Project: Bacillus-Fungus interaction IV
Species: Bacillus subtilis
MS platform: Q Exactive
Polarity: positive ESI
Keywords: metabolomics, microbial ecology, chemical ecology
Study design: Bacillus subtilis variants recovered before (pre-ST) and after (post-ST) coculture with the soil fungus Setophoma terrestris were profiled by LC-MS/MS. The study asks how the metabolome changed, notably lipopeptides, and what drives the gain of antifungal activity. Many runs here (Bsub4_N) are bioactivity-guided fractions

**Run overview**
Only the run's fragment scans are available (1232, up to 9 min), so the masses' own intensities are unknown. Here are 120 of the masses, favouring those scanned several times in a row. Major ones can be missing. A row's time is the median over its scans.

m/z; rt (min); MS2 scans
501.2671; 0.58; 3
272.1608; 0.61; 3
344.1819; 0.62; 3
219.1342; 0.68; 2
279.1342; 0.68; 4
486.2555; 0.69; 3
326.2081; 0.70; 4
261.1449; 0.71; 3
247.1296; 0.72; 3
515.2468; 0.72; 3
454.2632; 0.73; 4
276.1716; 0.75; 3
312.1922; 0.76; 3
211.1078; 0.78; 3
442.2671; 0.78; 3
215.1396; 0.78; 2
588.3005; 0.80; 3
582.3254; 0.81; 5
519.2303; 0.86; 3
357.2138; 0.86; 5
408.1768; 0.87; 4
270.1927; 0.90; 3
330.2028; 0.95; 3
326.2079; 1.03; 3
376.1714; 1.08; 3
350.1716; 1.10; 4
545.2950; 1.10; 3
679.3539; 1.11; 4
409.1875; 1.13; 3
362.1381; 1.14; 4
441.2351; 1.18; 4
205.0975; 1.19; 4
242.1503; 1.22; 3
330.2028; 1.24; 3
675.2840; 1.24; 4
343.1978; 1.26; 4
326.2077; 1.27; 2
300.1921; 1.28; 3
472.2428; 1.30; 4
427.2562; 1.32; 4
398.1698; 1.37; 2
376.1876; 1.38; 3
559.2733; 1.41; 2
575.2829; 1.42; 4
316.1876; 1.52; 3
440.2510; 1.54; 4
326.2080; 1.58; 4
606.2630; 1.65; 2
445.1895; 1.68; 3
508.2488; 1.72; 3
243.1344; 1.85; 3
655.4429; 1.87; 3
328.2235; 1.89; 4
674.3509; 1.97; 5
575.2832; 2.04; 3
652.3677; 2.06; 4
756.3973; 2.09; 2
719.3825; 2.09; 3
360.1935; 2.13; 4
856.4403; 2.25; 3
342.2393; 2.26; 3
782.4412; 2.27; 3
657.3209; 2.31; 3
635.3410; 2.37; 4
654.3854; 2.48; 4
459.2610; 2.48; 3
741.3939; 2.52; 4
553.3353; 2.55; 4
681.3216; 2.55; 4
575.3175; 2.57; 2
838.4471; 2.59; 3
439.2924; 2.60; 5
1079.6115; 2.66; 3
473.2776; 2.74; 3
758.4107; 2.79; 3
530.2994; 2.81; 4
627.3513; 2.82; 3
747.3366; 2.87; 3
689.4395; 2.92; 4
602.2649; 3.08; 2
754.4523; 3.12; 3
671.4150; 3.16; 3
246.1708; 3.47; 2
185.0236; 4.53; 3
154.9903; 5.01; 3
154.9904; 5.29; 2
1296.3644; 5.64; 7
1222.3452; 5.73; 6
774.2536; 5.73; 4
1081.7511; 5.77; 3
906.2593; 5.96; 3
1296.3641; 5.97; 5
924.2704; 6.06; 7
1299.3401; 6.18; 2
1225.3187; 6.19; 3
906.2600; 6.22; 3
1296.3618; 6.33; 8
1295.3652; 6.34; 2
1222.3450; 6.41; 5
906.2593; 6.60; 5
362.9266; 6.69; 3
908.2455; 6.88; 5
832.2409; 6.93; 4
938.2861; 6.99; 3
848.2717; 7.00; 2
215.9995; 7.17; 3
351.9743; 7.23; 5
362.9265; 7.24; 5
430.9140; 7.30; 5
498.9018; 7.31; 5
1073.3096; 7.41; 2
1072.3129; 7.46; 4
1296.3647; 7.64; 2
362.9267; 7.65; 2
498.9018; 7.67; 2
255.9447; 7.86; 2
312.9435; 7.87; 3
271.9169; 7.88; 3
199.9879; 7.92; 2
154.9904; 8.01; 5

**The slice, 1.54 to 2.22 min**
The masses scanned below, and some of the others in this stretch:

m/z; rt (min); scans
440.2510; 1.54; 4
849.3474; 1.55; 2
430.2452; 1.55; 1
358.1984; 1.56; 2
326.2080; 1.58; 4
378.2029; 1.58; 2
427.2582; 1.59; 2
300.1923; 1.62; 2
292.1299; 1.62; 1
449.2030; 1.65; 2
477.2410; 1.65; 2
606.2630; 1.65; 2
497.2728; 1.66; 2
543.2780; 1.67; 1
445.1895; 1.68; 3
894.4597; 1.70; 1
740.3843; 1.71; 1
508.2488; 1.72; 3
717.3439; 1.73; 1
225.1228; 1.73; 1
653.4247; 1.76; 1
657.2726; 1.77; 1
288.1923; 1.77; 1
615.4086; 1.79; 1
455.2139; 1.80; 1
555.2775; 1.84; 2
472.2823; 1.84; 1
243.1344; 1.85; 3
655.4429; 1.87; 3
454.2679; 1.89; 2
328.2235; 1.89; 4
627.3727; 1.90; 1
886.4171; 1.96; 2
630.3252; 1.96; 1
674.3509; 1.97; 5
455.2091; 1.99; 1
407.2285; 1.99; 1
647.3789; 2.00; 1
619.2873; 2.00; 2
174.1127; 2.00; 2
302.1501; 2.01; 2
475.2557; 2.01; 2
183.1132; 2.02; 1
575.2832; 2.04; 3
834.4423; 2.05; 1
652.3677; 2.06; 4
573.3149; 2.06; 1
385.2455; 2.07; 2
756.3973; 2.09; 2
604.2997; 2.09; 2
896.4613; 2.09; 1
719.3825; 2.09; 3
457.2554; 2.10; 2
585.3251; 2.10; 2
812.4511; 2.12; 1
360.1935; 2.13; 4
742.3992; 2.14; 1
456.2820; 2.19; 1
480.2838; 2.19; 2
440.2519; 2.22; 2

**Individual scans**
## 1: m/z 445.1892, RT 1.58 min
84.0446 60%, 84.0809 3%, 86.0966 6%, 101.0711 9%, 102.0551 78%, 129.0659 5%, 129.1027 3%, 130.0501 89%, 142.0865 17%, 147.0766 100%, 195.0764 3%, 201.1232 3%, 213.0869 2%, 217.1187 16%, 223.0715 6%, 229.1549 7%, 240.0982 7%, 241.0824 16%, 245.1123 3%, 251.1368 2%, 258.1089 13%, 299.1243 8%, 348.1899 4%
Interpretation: Reads as magnesium adduct ion (MgC16H36NO9Cl+). Estimated probability 0.55.

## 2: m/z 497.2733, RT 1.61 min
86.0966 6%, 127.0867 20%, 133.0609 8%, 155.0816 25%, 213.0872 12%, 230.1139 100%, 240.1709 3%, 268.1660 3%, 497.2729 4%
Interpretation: Assigned ions: 230.1139 C9H16N3O4+, 213.0872 C9H13N2O4+, 155.0816 C7H11N2O2+, 133.0609 C4H9N2O3+, 127.0867 C6H11N2O+, 86.0966 C5H12N+. Tentatively CCC(C)C(NC(=O)C1CCCN1C(=O)CN)C(=O)N1CCCC1C(=O)NC(CC(N)=O)C(=O)O or a related isomer (C22H36N6O7, [M+H]+). Estimated probability 0.52. Class: Polypeptides.

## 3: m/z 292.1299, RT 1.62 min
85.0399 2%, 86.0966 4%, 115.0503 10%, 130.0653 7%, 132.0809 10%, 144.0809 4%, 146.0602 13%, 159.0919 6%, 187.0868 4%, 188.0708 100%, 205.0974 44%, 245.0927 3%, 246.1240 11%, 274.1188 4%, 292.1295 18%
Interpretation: Neutral losses: CH2O2 to 246.1240. Fragments: 246.1240 C13H16N3O2+, 205.0974 C11H13N2O2+, 188.0708 C11H10NO2+, 146.0602 C9H8NO+, 132.0809 C9H10N+, 115.0503 C4H7N2O2+. [M+H]+ of C14H17N3O4; probably NC(CO)C(=O)NC(Cc1c[nH]c2ccccc12)C(=O)O or a near isomer. Estimated probability 0.73. Class: Carboxylic acids and derivatives.

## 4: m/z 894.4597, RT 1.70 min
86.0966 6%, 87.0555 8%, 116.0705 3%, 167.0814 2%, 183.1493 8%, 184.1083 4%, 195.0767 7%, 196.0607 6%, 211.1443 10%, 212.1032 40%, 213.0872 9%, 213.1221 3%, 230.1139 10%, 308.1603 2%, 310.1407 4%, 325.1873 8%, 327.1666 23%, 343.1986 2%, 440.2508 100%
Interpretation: By mass alone: 87.0555 C3H7N2O+, 86.0966 C5H12N+. No formula scored well. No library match.

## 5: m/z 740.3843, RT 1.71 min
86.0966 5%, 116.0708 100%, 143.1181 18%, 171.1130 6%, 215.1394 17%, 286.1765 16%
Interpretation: By mass alone: 143.1181 C7H15N2O+, 116.0708 C5H10NO2+. No formula scored well. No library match.

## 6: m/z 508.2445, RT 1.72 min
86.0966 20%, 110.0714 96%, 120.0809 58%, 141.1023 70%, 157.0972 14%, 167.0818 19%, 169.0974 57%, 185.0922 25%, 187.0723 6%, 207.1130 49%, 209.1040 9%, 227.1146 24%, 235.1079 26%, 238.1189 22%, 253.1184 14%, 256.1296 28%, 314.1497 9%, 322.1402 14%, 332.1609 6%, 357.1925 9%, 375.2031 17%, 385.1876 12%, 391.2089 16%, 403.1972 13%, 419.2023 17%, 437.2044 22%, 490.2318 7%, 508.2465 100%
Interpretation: By mass alone: 167.0818 C8H11N2O2+, 120.0809 C8H10N+, 110.0714 C5H8N3+, 86.0966 C5H12N+. No formula scored well. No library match.

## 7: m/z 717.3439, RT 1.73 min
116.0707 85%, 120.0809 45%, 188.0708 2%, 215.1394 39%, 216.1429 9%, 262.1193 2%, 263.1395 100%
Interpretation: By mass alone: 120.0809 C8H10N+, 116.0707 C5H10NO2+. No formula scored well. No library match.

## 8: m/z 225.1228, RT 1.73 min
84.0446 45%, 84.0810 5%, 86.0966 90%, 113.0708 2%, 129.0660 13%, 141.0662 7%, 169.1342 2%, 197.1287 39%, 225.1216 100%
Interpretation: Neutral losses: CO to 197.1287. Formula candidates: C11H17N2O3+, score 0.75. If right, neutral C11H16N2O3, [M+H]+. Assuming C11H17N2O3+: peaks explained: 197.1287 C10H17N2O2+, 141.0662 C6H9N2O2+, 129.0660 C5H9N2O2+, 86.0966 C5H12N+, 84.0810 C5H10N+, 84.0446 C4H6NO+. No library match.

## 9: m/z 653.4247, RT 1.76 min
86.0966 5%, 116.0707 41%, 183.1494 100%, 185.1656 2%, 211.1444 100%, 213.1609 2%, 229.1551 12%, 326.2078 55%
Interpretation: Assigned ions: 326.2078 C16H28N3O4+, 211.1444 C11H19N2O2+, 183.1494 C10H19N2O+. Best ion formula, uncertain: C32H57N6O8+. Estimated probability 0.51.

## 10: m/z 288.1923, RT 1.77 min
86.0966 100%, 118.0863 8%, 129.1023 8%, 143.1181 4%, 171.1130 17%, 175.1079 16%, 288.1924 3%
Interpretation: Assigned ions: 175.1079 C7H15N2O3+, 171.1130 C8H15N2O2+, 129.1023 C6H13N2O+, 86.0966 C5H12N+. Tentatively Ile-Gly-Val, CCC(C)C(N)C(=O)NCC(=O)NC(C(=O)O)C(C)C or a related isomer (C13H25N3O4, [M+H]+). Estimated probability 0.57. Class: Polypeptides.

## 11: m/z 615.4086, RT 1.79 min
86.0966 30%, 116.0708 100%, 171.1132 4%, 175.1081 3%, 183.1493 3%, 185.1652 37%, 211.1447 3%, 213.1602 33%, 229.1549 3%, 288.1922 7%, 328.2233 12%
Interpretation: By mass alone: 116.0708 C5H10NO2+, 86.0966 C5H12N+. No formula scored well. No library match.

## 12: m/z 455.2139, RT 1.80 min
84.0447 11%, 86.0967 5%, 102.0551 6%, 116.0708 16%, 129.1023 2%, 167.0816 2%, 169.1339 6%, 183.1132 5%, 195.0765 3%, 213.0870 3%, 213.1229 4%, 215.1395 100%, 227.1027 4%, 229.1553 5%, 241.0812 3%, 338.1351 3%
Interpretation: Best ion formula, uncertain: C20H31N4O8+. Estimated probability 0.61.
Candidates, with the chance of each:
  CC(C)C(NC(=O)C1CCCN1C(=O)C(CCC(=O)O)NC(=O)C1CCC(=O)N1)C(=O)O as [M+H]+ (in silico) (0.09)
  CC(C)C(NC(=O)C1CCCN1C(=O)C(CCC(=O)O)NC(=O)C(N)CCC(=O)O)C(=O)O as [M+H-H2O]+ (in silico) (0.05)
  something else (0.86)

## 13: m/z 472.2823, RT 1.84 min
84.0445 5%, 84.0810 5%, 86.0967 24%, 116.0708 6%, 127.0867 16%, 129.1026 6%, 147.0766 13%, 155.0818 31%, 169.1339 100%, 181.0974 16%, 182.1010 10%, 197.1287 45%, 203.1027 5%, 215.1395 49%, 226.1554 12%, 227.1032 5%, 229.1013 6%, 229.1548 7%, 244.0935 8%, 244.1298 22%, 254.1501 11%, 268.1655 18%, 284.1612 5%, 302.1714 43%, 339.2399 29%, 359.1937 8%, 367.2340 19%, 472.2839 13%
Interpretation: By mass alone: 169.1339 C9H17N2O+, 155.0818 C7H11N2O2+, 147.0766 C5H11N2O3+, 127.0867 C6H11N2O+, 86.0967 C5H12N+. No formula scored well. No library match.

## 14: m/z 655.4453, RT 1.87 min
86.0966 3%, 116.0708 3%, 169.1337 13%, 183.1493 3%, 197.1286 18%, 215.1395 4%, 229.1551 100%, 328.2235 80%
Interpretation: The ion at 328.2235 would be the monomer if this is a proton-bound dimer. Formula candidates: C35H64N2O7P+, score 0.36. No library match.

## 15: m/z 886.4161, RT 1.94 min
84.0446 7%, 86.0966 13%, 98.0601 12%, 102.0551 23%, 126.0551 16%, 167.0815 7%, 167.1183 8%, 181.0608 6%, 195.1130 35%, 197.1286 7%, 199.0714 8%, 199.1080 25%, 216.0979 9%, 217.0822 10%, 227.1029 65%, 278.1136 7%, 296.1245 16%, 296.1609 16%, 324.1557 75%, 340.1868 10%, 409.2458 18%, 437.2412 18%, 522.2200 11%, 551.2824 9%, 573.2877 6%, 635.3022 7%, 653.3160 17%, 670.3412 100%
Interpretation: By mass alone: 167.1183 C9H15N2O+, 102.0551 C4H8NO2+, 86.0966 C5H12N+, 84.0446 C4H6NO+. No formula scored well. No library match.

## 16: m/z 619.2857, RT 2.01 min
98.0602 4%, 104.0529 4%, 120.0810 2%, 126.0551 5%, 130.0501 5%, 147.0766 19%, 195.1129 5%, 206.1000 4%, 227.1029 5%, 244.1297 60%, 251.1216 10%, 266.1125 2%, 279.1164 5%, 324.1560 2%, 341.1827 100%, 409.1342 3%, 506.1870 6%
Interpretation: By mass alone: 147.0766 C5H11N2O3+, 130.0501 C5H8NO3+, 126.0551 C6H8NO2+. No formula scored well. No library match.

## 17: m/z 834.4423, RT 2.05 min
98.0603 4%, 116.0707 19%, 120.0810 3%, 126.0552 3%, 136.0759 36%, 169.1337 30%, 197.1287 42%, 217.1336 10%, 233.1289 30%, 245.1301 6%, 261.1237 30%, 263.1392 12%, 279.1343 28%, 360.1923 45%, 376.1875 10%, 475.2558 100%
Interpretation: By mass alone: 136.0759 C8H10NO+, 116.0707 C5H10NO2+. No formula scored well. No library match.

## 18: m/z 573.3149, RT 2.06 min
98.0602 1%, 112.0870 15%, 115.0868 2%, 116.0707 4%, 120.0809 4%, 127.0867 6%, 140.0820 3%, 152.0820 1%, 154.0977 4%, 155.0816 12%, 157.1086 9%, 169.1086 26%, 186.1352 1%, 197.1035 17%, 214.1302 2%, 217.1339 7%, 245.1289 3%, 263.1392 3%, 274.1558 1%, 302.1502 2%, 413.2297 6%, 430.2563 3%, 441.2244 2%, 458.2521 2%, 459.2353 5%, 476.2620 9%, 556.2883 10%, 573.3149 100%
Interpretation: Neutral losses: NH3 to 556.2883. Tentatively NC(N)=NCCCC(N)C(=O)NCC(=O)N1CCCC1C(=O)NC(Cc1ccccc1)C(=O)N1CCCC1C(=O)O or a related isomer (C27H40N8O6, [M+H]+). Estimated probability 0.52. Class: Polypeptides.
Candidates for C27H40N8O6 [M+H]+, with the chance of each:
  NC(N)=NCCCC(N)C(=O)NCC(=O)N1CCCC1C(=O)NC(Cc1ccccc1)C(=O)N1CCCC1C(=O)O (0.14)
  something else (0.86)

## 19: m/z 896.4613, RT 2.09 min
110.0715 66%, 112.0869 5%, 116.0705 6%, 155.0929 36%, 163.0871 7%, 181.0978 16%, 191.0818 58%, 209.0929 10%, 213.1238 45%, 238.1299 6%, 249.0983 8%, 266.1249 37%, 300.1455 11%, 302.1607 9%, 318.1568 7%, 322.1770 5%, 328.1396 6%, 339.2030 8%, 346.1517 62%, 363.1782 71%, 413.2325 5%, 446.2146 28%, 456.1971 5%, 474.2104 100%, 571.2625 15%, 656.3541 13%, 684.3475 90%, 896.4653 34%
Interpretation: By mass alone: 155.0929 C6H11N4O+, 116.0705 C5H10NO2+, 112.0869 C5H10N3+. No formula scored well. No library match.

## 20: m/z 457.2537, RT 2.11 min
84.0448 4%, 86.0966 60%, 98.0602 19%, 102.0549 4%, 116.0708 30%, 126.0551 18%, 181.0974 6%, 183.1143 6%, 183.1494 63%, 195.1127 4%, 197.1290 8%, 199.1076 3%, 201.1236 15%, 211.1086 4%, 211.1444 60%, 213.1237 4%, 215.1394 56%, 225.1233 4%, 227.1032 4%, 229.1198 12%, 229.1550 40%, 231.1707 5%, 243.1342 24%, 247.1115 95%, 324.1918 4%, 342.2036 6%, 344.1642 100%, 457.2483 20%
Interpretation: By mass alone: 126.0551 C6H8NO2+, 116.0708 C5H10NO2+, 98.0602 C5H8NO+, 86.0966 C5H12N+. No formula scored well. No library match.

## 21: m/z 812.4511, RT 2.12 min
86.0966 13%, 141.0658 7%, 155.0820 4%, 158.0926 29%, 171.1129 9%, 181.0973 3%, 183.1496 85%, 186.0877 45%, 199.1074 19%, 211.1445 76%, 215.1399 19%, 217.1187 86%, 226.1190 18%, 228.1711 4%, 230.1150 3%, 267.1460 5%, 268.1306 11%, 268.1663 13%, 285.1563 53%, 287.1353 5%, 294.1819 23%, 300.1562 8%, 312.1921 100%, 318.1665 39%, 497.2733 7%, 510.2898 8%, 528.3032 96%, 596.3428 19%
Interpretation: Likely formula C36H61N9O12 ([M+H]+, ion C36H62N9O12+). Estimated probability 0.83. Class: Polypeptides.

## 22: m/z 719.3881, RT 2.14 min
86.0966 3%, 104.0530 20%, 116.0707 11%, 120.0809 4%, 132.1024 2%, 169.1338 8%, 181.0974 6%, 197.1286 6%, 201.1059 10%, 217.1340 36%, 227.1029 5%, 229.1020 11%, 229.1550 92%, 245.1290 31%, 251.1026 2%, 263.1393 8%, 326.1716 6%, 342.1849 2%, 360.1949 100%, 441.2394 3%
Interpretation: The ion at 360.1949 would be the monomer if this is a proton-bound dimer. By mass alone: 169.1338 C9H17N2O+, 116.0707 C5H10NO2+. No formula scored well. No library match.

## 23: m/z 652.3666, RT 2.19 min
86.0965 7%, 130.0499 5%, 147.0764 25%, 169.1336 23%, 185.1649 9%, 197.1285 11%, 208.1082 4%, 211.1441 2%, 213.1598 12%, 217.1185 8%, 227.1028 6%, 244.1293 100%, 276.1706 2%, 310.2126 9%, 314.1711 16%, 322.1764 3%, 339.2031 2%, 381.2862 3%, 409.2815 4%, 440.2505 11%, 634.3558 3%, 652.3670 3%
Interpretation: Likely formula C30H49N7O9 ([M+H]+, ion C30H50N7O9+). Estimated probability 0.90.

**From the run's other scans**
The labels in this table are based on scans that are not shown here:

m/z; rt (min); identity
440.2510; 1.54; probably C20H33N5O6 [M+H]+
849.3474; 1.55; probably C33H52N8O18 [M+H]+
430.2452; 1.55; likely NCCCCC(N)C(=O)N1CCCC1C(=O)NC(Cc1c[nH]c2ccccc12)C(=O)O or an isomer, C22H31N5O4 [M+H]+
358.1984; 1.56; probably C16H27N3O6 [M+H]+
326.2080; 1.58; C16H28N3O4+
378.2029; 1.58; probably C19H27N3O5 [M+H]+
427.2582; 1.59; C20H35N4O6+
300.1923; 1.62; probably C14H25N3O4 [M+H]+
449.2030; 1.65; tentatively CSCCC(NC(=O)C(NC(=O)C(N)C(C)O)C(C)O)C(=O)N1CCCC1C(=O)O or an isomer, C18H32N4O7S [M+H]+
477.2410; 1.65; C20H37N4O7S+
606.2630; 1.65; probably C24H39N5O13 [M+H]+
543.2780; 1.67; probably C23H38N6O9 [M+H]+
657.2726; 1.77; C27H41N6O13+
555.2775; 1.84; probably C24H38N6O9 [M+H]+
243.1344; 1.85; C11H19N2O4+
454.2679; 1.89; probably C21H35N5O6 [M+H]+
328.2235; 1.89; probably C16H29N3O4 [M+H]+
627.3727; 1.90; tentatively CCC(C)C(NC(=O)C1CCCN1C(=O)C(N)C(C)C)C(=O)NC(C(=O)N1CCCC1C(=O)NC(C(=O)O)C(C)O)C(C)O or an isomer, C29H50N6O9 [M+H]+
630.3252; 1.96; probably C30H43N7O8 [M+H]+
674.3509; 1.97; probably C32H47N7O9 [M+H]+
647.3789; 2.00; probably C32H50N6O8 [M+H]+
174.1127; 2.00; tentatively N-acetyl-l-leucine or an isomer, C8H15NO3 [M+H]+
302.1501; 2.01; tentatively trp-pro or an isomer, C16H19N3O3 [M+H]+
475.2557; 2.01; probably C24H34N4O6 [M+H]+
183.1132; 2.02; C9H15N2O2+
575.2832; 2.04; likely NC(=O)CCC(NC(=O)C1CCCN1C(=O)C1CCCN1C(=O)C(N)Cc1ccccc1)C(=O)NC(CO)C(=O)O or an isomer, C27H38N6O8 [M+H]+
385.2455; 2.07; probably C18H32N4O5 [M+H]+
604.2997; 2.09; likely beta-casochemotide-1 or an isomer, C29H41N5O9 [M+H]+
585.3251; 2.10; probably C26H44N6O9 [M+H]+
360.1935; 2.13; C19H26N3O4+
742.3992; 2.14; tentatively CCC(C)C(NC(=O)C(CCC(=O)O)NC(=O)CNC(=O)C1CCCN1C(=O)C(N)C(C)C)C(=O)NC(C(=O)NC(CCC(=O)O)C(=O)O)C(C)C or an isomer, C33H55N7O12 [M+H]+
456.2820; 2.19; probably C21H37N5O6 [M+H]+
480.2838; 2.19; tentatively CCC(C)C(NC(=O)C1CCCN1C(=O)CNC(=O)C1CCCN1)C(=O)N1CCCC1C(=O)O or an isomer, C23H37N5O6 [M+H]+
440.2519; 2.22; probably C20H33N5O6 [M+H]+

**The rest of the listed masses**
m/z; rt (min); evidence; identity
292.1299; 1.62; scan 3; likely NC(CO)C(=O)NC(Cc1c[nH]c2ccccc12)C(=O)O or an isomer, C14H17N3O4 [M+H]+
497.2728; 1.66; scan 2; tentatively CCC(C)C(NC(=O)C1CCCN1C(=O)CN)C(=O)N1CCCC1C(=O)NC(CC(N)=O)C(=O)O or an isomer, C22H36N6O7 [M+H]+
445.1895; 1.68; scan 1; probably a magnesium adduct ion
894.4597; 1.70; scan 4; unlabelled
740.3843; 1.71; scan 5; unlabelled
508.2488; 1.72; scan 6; unlabelled
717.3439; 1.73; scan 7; unlabelled
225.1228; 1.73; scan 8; unlabelled
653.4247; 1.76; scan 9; tentatively C32H57N6O8+
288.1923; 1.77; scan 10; tentatively Ile-Gly-Val or an isomer, C13H25N3O4 [M+H]+
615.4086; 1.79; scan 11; unlabelled
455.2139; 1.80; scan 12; tentatively C20H31N4O8+
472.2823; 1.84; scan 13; unlabelled
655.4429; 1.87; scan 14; unlabelled
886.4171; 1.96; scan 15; unlabelled
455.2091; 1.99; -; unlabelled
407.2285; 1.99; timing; probably [M+Na]+ of the molecule that gives 385.2455 (C18H32N4O5)
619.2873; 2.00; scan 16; unlabelled
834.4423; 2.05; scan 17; unlabelled
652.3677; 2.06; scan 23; probably C30H49N7O9 [M+H]+
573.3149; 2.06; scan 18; tentatively NC(N)=NCCCC(N)C(=O)NCC(=O)N1CCCC1C(=O)NC(Cc1ccccc1)C(=O)N1CCCC1C(=O)O or an isomer, C27H40N8O6 [M+H]+
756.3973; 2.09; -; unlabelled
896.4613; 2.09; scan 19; unlabelled
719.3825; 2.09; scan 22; unlabelled
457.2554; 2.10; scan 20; unlabelled
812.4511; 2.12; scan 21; probably C36H61N9O12 [M+H]+

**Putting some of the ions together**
- At 2.07 min, 2 masses probably come from one molecule, C18H32N4O5: 385.2455 [M+H]+ and 407.2285 [M+Na]+.